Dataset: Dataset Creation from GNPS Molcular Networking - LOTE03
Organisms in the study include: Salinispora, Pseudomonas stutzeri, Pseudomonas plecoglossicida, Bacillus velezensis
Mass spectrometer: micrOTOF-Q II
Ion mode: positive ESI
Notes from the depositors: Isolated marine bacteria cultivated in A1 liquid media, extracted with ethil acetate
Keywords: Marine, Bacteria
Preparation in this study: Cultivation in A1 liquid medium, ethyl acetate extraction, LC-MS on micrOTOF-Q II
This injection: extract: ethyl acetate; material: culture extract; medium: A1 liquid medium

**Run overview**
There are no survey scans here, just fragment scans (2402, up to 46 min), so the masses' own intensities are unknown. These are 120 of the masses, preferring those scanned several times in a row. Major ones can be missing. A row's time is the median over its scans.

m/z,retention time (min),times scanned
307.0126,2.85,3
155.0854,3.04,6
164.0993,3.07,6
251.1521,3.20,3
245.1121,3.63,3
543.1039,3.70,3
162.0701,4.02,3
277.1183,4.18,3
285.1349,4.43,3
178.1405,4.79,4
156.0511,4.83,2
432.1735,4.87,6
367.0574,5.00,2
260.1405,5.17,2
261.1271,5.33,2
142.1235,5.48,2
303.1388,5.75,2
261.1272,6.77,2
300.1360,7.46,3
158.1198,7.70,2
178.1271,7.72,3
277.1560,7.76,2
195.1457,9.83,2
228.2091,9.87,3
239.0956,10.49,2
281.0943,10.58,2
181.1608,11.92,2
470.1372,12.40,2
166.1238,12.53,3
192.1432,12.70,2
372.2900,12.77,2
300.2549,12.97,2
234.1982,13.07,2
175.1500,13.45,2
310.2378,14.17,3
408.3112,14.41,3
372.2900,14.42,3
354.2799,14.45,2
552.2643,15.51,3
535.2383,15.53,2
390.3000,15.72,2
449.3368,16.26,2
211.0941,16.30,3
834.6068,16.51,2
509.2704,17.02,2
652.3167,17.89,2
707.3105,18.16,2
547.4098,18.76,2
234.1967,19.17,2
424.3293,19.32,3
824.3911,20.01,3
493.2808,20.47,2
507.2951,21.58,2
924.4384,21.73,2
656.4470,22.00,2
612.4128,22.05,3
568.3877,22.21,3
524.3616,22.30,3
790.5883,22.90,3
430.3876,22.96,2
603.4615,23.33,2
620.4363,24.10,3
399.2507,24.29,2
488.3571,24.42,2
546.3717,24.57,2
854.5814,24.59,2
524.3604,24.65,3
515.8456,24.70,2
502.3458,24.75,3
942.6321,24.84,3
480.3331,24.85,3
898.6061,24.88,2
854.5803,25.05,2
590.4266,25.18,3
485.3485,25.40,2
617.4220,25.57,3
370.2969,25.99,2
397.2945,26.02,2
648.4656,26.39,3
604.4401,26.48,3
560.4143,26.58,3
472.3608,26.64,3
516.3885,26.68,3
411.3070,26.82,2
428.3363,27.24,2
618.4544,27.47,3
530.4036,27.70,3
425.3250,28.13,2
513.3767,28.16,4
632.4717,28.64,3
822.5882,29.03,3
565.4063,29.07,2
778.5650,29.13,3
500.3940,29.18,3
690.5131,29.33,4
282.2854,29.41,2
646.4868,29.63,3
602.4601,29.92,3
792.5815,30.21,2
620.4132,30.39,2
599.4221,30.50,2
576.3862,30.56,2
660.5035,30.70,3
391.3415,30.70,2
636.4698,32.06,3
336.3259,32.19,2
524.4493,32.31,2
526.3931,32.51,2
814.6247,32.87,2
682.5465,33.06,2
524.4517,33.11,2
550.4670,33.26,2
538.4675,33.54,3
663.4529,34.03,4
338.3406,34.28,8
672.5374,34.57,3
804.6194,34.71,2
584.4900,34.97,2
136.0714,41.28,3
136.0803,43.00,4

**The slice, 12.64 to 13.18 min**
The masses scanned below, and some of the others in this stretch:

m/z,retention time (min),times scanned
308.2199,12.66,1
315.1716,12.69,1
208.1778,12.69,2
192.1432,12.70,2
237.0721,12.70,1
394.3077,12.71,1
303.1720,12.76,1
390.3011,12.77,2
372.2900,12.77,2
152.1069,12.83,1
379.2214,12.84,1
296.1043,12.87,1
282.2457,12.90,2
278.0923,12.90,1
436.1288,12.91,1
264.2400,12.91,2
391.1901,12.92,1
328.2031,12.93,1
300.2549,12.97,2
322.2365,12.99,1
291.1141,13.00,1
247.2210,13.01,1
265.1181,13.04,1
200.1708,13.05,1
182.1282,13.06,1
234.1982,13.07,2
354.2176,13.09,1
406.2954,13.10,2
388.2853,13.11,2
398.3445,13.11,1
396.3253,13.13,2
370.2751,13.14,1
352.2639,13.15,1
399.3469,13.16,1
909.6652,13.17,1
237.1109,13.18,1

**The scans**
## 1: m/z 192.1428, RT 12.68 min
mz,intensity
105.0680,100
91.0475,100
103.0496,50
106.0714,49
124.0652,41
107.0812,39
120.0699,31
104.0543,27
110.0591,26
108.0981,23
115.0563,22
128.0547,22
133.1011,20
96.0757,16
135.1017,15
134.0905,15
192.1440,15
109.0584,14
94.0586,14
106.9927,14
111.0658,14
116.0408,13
No confident formula. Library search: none.

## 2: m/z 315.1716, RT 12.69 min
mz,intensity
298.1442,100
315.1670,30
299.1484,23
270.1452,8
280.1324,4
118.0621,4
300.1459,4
C18H23N2O3+; most likely C18H22N2O3 as [M+H]+. No structure assigned.
Fragment ions: 280.1324 C18H18NO2+ | 298.1442 C18H20NO3+ | 315.1670 C18H23N2O3+ precursor

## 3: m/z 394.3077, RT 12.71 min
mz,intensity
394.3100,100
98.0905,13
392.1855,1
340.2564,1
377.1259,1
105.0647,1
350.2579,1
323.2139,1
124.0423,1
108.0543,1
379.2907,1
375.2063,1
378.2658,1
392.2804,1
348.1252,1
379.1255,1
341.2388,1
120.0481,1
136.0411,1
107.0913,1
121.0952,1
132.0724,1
Best ion formula, uncertain: C27H40NO+. This scan alone may not settle the call.

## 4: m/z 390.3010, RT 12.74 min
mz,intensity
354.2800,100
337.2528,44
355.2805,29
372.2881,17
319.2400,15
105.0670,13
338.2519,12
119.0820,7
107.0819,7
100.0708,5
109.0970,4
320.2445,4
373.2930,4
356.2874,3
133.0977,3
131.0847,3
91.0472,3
Composition C24H40NO3+; not identified further.
Chance of each structure: CC(CCC(N)=O)C1CCC2C3C(O)CC4CC(O)CCC4(C)C3CC(O)C12C as [M+H-H2O]+ (0.23) | CC(CCC(N)=O)C1CCC2C3C(=O)CC4CC(O)CCC4(C)C3CCC12C as [M+H]+ (0.13) | CC(CCC(N)=O)C1CCC2C3C=CC4CC(O)CCC4(C)C3CC(O)C12C as [M+H]+ (in silico) (0.04) | something else (0.60)
Fragment ions: 319.2400 C24H31+ | 337.2528 C24H33O+ | 338.2519 C23H32NO+ | 354.2800 C24H36NO+ | 372.2881 C24H38NO2+

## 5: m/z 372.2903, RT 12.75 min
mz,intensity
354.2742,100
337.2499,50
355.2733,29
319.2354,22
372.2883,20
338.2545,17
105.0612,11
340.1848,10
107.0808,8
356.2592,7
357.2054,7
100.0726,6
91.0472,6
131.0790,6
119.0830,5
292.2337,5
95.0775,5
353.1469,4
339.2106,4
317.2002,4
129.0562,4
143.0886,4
Composition C24H38NO2+; not identified further. This scan alone may not settle the call.

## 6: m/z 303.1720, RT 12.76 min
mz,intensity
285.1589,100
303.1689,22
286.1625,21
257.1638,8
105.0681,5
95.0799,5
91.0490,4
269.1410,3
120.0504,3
C17H23N2O3+; most likely C17H22N2O3 as [M+H]+. No structure assigned.
Fragment ions: 91.0490 C2H7N2O2+ | 257.1638 C16H21N2O+ | 285.1589 C17H21N2O2+ | 303.1689 C17H23N2O3+ precursor

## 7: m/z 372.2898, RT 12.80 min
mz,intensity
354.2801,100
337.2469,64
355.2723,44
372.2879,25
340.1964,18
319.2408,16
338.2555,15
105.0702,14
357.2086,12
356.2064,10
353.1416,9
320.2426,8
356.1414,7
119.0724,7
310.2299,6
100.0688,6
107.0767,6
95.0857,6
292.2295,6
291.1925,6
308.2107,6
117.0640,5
Best ion formula, uncertain: C24H38NO2+.

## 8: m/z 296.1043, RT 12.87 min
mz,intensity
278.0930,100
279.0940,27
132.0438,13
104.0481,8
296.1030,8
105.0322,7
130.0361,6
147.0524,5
C16H14N3O3+; most likely C16H13N3O3 as [M+H]+. No structure assigned.
Fragment ions: 104.0481 C7H6N+ | 132.0438 C8H6NO+ | 278.0930 C16H12N3O2+ | 296.1030 C16H14N3O3+ precursor

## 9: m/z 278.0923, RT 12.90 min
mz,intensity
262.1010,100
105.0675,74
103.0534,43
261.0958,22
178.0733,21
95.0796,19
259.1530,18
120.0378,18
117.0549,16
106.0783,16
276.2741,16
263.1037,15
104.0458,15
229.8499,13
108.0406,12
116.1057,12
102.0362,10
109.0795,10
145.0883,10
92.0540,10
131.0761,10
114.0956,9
Best ion formula, uncertain: C16H12N3O2+. Another ion of the same compound would help confirm this. Much of the strong signal is not assigned to this ion.

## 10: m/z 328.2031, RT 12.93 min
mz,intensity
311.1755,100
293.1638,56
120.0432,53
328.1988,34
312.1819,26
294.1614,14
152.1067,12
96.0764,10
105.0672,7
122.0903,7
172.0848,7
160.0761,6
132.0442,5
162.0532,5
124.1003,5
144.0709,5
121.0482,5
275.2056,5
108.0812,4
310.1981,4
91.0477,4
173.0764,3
Composition C19H26N3O2+; not identified further.
Fragment ions: 105.0672 C3H9N2O2+ | 108.0812 C7H10N+ | 120.0432 C7H6NO+ | 132.0442 C8H6NO+ | 152.1067 C9H14NO+ | 160.0761 C10H10NO+ | 293.1638 C19H21N2O+ | 294.1614 C18H20N3O+ | 311.1755 C19H23N2O2+ | 328.1988 C19H26N3O2+ precursor

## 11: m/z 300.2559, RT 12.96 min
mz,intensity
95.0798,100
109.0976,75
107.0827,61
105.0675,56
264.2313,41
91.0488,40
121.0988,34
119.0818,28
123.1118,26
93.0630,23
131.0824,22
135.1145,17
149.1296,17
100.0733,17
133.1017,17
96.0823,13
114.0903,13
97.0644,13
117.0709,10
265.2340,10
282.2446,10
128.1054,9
Best ion formula, uncertain: C17H34NO3+. Much of the strong signal is not assigned to this ion.

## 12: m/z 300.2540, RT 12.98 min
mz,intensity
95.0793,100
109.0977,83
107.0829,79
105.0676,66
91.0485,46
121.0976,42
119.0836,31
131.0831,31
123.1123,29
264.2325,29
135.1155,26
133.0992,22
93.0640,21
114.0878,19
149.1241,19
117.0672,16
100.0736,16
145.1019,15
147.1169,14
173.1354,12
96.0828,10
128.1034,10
Best ion formula, uncertain: C17H34NO3+. Much of the strong signal is not assigned to this ion.

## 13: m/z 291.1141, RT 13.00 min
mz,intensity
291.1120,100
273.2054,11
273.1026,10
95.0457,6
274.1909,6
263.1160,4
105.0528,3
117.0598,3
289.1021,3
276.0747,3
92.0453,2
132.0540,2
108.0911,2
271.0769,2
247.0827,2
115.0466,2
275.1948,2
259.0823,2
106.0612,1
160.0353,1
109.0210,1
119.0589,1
Losses from the precursor: H2O to 273.1026, CO to 263.1160. No confident formula. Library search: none.

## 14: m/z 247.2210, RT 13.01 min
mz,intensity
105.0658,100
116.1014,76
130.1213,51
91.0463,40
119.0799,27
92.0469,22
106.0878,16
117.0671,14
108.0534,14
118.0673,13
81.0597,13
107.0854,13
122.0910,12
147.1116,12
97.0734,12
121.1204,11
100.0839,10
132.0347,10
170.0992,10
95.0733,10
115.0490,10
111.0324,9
No confident formula. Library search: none.

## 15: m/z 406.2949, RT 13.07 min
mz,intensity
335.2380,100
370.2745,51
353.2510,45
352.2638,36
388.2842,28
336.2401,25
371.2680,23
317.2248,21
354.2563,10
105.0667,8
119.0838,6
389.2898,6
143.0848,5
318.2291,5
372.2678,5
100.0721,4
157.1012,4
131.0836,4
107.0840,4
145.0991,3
Best ion formula, uncertain: C24H40NO4+.
Chance of each structure for C24H39NO4 [M+H]+: CC(CCC(N)=O)C1CCC2C3C(=O)CC4CC(O)CCC4(C)C3CC(O)C12C (in silico) (0.18) | something else (0.82)
Fragment ions: 119.0838 C9H11+ | 143.0848 C11H11+ | 157.1012 C12H13+ | 317.2248 C24H29+ | 335.2380 C24H31O+ | 352.2638 C24H34NO+ | 353.2510 C24H33O2+ | 370.2745 C24H36NO2+ | 388.2842 C24H38NO3+

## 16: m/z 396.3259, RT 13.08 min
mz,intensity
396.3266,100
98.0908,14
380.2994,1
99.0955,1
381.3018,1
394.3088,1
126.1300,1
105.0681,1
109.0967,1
Composition C27H42NO+; not identified further.

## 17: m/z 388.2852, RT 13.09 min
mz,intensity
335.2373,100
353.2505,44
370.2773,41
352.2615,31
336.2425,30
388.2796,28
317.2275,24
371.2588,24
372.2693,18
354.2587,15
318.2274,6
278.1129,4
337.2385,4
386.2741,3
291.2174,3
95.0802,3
Composition C24H38NO3+; not identified further.
Chance of each structure for C24H39NO4 [M+H-H2O]+: CC(CCC(N)=O)C1CCC2C3C(=O)CC4CC(O)CCC4(C)C3CC(O)C12C (in silico) (0.11) | something else (0.89)
Fragment ions: 317.2275 C24H29+ | 335.2373 C24H31O+ | 352.2615 C24H34NO+ | 353.2505 C24H33O2+ | 370.2773 C24H36NO2+ | 371.2588 C24H35O3+

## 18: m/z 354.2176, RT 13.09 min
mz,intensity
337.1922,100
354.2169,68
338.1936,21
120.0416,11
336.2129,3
Losses from the precursor: NH3 to 337.1922. Candidate ion formulas, none certain: C19H29N3NaO2+, score 0.09. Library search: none.

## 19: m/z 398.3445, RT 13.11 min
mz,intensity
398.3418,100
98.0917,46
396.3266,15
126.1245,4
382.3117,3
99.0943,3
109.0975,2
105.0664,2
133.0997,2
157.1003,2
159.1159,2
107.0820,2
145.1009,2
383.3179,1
Composition C27H44NO+; not identified further.

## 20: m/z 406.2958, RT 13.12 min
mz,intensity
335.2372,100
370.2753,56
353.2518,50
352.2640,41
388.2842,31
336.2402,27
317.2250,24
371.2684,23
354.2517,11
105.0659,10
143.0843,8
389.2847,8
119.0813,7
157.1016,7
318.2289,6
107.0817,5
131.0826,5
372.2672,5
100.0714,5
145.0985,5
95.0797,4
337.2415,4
Best ion formula, uncertain: C24H40NO4+.
Chance of each structure for C24H39NO4 [M+H]+: CC(CCC(N)=O)C1CCC2C3C(=O)CC4CC(O)CCC4(C)C3CC(O)C12C (in silico) (0.18) | something else (0.82)
Fragment ions: 143.0843 C11H11+ | 157.1016 C12H13+ | 317.2250 C24H29+ | 335.2372 C24H31O+ | 352.2640 C24H34NO+ | 353.2518 C24H33O2+ | 370.2753 C24H36NO2+ | 388.2842 C24H38NO3+

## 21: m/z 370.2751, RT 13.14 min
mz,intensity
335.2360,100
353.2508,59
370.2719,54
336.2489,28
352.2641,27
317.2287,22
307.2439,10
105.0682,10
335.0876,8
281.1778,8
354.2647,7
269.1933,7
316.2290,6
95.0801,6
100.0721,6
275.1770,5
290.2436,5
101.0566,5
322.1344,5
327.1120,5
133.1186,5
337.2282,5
Best ion formula, uncertain: C24H36NO2+.
Fragment ions: 105.0682 C8H9+ | 269.1933 C19H25O+ | 275.1770 C21H23+ | 307.2439 C23H31+ | 316.2290 C20H30NO2+ | 317.2287 C24H29+ | 335.2360 C24H31O+ | 352.2641 C24H34NO+ | 353.2508 C24H33O2+ | 370.2719 C24H36NO2+ precursor

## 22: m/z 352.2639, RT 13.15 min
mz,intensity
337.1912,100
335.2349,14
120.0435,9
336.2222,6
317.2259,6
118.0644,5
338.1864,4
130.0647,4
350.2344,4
Best ion formula, uncertain: C24H34NO+. Another ion of the same compound would help confirm this. Much of the strong signal is not assigned to this ion.

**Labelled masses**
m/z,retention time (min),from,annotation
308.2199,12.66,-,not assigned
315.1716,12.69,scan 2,probably C18H22N2O3 [M+H]+
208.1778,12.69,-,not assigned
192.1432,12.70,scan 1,not assigned
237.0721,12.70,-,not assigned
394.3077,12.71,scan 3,tentatively C27H40NO+
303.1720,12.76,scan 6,probably C17H22N2O3 [M+H]+
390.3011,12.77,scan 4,C24H40NO3+
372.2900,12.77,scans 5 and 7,probably C24H38NO2+
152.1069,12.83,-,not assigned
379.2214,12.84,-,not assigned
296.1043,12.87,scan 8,probably C16H13N3O3 [M+H]+
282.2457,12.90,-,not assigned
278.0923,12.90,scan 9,tentatively C16H12N3O2+ (the spectrum may be mixed)
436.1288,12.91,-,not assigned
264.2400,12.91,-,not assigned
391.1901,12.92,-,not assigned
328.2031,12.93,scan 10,C19H26N3O2+
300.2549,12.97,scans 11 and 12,tentatively C17H34NO3+ (the spectrum may be mixed)
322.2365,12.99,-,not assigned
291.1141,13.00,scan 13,not assigned
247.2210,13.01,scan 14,not assigned
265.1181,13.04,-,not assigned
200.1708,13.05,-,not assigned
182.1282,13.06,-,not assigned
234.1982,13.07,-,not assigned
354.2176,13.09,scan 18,not assigned
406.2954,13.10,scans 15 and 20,tentatively C24H40NO4+
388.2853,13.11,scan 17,C24H38NO3+
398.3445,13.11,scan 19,probably C27H44NO+
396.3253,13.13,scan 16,probably C27H42NO+
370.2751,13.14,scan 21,tentatively C24H36NO2+
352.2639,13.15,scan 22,tentatively C24H34NO+ (the spectrum may be mixed)
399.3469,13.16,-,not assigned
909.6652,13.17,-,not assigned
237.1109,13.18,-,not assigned